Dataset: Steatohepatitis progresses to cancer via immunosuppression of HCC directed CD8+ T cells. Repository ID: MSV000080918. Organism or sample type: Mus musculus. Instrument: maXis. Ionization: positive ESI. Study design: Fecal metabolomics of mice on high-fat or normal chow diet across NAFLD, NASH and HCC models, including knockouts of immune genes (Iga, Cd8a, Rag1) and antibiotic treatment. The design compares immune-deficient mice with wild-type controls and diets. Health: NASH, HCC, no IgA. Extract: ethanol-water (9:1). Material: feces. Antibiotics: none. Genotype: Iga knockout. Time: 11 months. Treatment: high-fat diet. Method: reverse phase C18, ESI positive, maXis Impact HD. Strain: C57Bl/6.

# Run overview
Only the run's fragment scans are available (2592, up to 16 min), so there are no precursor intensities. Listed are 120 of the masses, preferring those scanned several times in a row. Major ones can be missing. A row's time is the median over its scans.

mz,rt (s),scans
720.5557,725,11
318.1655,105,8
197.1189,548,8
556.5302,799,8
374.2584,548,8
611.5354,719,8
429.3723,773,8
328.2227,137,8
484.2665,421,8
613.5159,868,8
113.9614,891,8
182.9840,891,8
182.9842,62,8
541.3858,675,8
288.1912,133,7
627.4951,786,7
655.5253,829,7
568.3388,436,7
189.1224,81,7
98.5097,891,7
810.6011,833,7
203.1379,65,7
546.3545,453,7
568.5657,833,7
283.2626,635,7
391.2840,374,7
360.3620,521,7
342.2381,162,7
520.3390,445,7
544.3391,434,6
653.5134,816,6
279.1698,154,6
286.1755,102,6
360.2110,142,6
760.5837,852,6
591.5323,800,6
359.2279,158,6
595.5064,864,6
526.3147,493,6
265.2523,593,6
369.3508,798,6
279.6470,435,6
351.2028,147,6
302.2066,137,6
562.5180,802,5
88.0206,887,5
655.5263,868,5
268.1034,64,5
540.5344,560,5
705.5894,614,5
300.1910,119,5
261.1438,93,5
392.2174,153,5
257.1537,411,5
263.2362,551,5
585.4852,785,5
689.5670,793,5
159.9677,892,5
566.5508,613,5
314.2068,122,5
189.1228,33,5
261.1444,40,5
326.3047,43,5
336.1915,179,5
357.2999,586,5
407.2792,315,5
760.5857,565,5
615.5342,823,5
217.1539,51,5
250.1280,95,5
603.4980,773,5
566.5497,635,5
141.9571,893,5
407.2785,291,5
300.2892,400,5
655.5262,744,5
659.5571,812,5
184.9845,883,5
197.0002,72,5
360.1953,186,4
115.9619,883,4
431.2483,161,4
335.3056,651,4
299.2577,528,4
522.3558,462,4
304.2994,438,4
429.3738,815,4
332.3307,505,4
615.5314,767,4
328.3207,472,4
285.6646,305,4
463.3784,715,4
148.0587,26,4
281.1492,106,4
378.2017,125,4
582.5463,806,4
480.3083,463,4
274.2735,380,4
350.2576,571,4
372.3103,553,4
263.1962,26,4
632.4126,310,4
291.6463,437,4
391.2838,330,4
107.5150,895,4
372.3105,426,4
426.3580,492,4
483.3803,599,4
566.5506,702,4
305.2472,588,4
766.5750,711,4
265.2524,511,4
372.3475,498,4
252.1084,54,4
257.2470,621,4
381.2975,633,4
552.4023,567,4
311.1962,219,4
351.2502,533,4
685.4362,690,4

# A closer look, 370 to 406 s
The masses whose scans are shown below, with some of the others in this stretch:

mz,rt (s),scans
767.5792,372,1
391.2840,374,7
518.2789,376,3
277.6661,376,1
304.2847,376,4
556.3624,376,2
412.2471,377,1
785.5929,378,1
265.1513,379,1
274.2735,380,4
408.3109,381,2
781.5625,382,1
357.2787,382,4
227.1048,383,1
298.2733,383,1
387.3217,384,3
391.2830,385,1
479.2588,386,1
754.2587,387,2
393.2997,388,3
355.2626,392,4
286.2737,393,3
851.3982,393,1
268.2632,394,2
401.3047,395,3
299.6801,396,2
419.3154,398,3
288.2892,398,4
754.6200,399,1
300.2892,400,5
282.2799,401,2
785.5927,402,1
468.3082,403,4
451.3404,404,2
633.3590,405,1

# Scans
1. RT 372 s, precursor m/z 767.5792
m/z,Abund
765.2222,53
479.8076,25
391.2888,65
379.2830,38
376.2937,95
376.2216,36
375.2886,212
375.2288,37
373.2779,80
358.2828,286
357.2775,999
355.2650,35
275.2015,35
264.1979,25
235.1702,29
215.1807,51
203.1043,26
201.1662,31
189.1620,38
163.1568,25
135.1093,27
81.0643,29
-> Tentatively CC(CCC(=O)OC1CCC2(C)C(C1)CC(O)C1C2CCC2(C)C(C(C)CCC(=O)O)CCC12)C1CCC2C3C(O)CC4CC(O)CCC4(C)C3CCC12C or a related isomer (C48H78O7, [M+H]+). Estimated probability 0.52.
Peaks:
357.2775: C24H37O2+
375.2886: C24H39O3+

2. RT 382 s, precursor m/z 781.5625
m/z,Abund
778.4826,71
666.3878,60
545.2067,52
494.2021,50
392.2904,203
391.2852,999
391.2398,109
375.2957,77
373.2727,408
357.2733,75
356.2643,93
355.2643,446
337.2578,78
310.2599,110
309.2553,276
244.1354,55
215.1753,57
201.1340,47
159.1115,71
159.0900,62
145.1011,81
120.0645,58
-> The ion is C48H77O8+. This scan alone may not settle the call.

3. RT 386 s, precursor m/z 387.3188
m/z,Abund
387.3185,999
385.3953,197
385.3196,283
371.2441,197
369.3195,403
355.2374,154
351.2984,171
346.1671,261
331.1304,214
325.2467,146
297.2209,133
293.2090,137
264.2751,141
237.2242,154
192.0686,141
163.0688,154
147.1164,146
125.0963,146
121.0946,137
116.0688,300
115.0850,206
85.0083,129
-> Best ion formula, uncertain: C21H43N2O4+. This scan alone may not settle the call. Much of the strong signal is not assigned to this ion.

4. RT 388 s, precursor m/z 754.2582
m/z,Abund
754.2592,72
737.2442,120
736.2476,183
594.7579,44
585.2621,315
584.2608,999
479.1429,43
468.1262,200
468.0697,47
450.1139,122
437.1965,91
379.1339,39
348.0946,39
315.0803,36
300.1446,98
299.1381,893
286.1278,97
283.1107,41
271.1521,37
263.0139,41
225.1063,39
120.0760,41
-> Mass differences fit H2O to 736.2476. Candidate ion formulas, none certain: C40H40N3O12+, score 0.13.

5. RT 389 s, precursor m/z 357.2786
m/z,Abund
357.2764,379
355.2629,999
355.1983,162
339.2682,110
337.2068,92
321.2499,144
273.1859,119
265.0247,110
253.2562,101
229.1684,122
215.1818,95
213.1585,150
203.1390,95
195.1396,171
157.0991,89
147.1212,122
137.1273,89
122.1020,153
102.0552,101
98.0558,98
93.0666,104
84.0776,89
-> Best ion formula, uncertain: C24H37O2+. Possibly formed in the source.

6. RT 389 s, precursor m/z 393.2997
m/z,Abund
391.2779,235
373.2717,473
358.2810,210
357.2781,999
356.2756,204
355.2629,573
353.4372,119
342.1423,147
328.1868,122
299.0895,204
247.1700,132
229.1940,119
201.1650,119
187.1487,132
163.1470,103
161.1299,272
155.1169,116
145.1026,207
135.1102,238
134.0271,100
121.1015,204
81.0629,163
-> Tentatively ChenoDeoxyCholic acid, CC(CCC(=O)O)C1CCC2C3C(O)CC4CC(O)CCC4(C)C3CCC12C or a related isomer (C24H40O4, [M+H]+).

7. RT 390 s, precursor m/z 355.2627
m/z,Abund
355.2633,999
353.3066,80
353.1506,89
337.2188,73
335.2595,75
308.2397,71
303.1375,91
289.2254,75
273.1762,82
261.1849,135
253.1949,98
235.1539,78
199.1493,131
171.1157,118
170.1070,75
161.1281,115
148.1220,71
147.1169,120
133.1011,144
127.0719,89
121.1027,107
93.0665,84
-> Best ion formula, uncertain: C24H35O2+. Possibly formed in the source.

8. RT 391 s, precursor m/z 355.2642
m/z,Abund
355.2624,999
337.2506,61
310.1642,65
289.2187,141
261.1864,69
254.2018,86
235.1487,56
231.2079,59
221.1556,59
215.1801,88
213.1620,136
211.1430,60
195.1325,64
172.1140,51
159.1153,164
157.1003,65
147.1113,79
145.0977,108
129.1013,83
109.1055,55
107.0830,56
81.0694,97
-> Fragments with one fitting formula: 157.1003 C12H13+, 147.1113 C6H15N2O2+, 81.0694 C6H9+.

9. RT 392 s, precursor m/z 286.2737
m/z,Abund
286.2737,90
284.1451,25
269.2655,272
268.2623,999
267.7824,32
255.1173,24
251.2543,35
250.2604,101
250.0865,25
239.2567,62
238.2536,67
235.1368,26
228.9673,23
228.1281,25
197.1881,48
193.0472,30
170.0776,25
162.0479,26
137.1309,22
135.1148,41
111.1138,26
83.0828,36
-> Likely formula C17H35NO2 ([M+H]+, ion C17H36NO2+). This scan alone may not settle the call. Estimated probability 0.81.
Peaks:
197.1881: C13H25O+ (loss of C4H11NO)
268.2623: C17H34NO+ (loss of H2O)
286.2737: C17H36NO2+ (precursor)

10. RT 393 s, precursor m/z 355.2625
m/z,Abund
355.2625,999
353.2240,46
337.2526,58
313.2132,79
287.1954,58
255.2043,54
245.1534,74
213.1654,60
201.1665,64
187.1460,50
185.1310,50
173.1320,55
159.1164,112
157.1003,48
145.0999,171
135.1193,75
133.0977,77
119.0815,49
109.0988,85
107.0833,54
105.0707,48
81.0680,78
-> The ion is C24H35O2+.

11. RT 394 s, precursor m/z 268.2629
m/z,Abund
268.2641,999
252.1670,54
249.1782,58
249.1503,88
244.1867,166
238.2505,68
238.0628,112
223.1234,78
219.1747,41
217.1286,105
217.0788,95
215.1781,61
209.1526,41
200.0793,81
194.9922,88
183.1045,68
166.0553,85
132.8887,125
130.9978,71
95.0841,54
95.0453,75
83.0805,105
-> Mass differences fit CH2O to 238.2505. Fragments with one fitting formula: 95.0841 C7H11+.

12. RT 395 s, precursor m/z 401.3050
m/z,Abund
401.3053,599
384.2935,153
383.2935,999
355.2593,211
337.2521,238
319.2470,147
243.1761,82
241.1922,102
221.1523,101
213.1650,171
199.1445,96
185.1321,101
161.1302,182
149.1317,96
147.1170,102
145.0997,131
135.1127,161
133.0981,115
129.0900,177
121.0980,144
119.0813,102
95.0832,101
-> The ion is C26H41O3+. This scan alone may not settle the call. Estimated probability 0.96.
Peaks:
129.0900: C7H13O2+
145.0997: C11H13+
149.1317: C11H17+
185.1321: C14H17+
221.1523: C14H21O2+ (loss of C12H20O)
241.1922: C18H25+ (loss of C8H16O3)
337.2521: C24H33O+
355.2593: C24H35O2+ (loss of C2H6O)
383.2935: C26H39O2+ (loss of H2O)
401.3053: C26H41O3+ (precursor)

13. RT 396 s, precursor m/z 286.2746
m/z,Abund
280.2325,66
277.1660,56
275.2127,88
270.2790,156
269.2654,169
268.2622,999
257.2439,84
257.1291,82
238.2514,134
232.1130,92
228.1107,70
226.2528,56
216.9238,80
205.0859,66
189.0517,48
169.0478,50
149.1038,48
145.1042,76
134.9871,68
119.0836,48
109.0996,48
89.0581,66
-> Likely formula C17H35NO2 ([M+H]+, ion C17H36NO2+). Estimated probability 0.84.
Peaks:
109.0996: C8H13+
226.2528: C15H32N+ (loss of C2H4O2)
238.2514: C16H32N+ (loss of CH4O2)
268.2622: C17H34NO+ (loss of H2O)

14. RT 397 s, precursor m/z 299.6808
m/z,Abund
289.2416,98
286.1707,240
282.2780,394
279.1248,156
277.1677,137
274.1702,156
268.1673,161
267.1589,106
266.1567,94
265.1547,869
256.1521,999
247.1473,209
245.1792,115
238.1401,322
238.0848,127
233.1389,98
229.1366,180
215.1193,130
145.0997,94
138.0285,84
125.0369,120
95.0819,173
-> No confident match or formula.

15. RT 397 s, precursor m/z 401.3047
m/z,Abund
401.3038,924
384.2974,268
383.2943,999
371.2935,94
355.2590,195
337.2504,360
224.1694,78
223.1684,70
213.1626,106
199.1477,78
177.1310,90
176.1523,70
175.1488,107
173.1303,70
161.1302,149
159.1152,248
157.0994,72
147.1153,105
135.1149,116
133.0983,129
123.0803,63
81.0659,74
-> Tentatively CCOC(=O)CCC(C)C1CCC2C3C(O)C(O)C4CC(O)CCC4(C)C3CCC12C or a related isomer (C26H44O5, [M+H-2H2O]+). Estimated probability 0.51.
Ranked candidates for C26H44O5 [M+H-2H2O]+:
0.40 CCOC(=O)CCC(C)C1CCC2C3C(O)C(O)C4CC(O)CCC4(C)C3CCC12C
0.60 not listed
Peaks:
123.0803: C8H11O+
147.1153: C11H15+
157.0994: C12H13+
159.1152: C12H15+
199.1477: C15H19+
213.1626: C16H21+ (loss of C10H20O3)
223.1684: C14H23O2+ (loss of C12H18O)
337.2504: C24H33O+
355.2590: C24H35O2+ (loss of C2H6O)
371.2935: C25H39O2+ (loss of CH2O)
383.2943: C26H39O2+ (loss of H2O)
401.3038: C26H41O3+ (precursor)

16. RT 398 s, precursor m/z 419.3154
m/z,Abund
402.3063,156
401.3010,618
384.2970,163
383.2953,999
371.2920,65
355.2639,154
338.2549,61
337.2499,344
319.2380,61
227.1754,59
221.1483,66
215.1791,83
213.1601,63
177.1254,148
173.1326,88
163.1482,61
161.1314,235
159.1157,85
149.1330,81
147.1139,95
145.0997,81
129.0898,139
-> Appears at about the same time as scan 15, and the two masses fit one molecule, C26H44O5, as [M+H-2H2O]+ there and [M+H-H2O]+ here. The ion is then C26H43O4+.
Peaks:
129.0898: C7H13O2+
145.0997: C11H13+
159.1157: C12H15+
161.1314: C12H17+
177.1254: C12H17O+
215.1791: C16H23+
337.2499: C24H33O+
371.2920: C25H39O2+ (loss of CH4O2)
401.3010: C26H41O3+ (loss of H2O)

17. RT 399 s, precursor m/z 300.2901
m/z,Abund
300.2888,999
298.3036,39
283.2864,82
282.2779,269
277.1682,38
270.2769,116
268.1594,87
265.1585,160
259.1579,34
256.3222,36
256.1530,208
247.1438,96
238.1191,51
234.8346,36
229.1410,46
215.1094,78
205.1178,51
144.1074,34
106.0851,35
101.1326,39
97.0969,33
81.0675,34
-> The ion is C18H38NO2+.

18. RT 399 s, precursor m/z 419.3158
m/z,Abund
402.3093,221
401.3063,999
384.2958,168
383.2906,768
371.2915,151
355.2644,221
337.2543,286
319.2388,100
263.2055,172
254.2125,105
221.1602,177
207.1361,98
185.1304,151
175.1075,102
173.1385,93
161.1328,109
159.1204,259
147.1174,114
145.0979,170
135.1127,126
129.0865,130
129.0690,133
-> Comes out with scan 15, and the two masses fit one molecule, C26H44O5, as [M+H-2H2O]+ there and [M+H-H2O]+ here. The ion is then C26H43O4+.

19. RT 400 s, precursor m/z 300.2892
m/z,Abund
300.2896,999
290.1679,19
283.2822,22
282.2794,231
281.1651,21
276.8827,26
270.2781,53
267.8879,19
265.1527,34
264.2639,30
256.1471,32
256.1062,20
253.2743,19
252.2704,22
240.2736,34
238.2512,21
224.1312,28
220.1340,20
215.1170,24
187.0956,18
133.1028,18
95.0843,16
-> The ion is C18H38NO2+.

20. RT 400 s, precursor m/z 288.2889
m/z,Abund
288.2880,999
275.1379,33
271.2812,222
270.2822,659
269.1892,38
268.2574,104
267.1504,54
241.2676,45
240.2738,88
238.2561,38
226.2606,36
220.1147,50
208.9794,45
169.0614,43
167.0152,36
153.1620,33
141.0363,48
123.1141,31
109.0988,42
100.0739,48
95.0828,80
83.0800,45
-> Best ion formula, uncertain: C17H38NO2+.

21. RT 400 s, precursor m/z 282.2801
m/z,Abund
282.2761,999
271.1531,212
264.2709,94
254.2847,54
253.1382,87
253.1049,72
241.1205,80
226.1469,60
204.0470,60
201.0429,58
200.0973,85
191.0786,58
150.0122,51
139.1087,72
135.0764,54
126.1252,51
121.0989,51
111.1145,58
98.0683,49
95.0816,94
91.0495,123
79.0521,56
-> Best ion formula, uncertain: C18H36NO+. This scan alone may not settle the call.

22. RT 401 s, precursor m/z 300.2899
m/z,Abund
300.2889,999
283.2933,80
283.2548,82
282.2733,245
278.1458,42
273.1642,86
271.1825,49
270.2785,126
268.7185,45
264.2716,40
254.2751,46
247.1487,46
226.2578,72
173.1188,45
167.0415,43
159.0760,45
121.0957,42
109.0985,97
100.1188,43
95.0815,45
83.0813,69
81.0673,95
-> The ion is C18H38NO2+.

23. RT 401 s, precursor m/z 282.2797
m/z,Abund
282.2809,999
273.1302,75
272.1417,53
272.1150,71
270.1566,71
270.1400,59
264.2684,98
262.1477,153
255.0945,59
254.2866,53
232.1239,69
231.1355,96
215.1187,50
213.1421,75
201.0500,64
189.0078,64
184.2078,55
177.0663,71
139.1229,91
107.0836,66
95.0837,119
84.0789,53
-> Mass differences fit H2O to 264.2684.

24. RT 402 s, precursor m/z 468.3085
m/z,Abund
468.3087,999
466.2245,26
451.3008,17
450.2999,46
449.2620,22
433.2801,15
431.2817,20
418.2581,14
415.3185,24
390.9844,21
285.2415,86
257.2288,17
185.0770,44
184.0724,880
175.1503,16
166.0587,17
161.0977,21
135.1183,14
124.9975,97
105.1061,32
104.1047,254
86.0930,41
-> The ion is C22H47NO7P+. Estimated probability 0.97. Class: Glycerophospholipids. This scan alone may not settle the call.
Peaks:
184.0724: C5H15NO4P+
285.2415: C17H33O3+ (loss of C5H14NO4P)
468.3087: C22H47NO7P+ (precursor)

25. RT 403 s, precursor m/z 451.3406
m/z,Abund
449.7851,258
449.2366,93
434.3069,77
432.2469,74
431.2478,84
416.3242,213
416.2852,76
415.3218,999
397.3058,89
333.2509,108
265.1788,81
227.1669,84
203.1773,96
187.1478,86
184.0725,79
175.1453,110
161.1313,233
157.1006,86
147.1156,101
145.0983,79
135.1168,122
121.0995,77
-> Best ion formula, uncertain: C27H47O5+.

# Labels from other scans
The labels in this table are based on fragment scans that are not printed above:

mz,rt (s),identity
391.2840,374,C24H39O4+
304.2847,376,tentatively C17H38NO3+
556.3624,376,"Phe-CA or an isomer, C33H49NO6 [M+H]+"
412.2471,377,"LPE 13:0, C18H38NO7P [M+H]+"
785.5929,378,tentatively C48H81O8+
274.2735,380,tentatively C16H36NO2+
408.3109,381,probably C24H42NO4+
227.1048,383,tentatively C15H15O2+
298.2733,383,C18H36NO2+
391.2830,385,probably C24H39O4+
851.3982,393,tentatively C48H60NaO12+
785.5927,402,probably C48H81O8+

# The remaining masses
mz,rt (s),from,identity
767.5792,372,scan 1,"tentatively CC(CCC(=O)OC1CCC2(C)C(C1)CC(O)C1C2CCC2(C)C(C(C)CCC(=O)O)CCC12)C1CCC2C3C(O)CC4CC(O)CCC4(C)C3CCC12C or an isomer, C48H78O7 [M+H]+"
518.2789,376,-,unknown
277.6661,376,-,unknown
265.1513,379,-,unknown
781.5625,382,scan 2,probably C48H77O8+
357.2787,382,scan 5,tentatively C24H37O2+
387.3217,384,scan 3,tentatively C21H43N2O4+ (the spectrum may be mixed)
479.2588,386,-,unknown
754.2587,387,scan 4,unknown
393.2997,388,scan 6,"tentatively ChenoDeoxyCholic acid or an isomer, C24H40O4 [M+H]+"
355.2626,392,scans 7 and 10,tentatively C24H35O2+
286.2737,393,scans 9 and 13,probably C17H35NO2 [M+H]+
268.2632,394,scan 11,unknown
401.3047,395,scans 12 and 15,"tentatively CCOC(=O)CCC(C)C1CCC2C3C(O)C(O)C4CC(O)CCC4(C)C3CCC12C or an isomer, C26H44O5 [M+H-2H2O]+"
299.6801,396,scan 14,unknown
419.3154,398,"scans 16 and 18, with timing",probably [M+H-H2O]+ of the molecule that gives 401.3047 (C26H44O5)
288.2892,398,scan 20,tentatively C17H38NO2+
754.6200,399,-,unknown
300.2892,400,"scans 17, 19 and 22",probably C18H38NO2+
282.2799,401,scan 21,tentatively C18H36NO+
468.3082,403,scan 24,probably C22H47NO7P+
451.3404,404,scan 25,tentatively C27H47O5+
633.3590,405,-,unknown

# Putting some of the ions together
- At 395 s, 2 masses probably come from one molecule, tentatively CCOC(=O)CCC(C)C1CCC2C3C(O)C(O)C4CC(O)CCC4(C)C3CCC12C or an isomer (C26H44O5): 401.3047 [M+H-2H2O]+ and 419.3154 [M+H-H2O]+.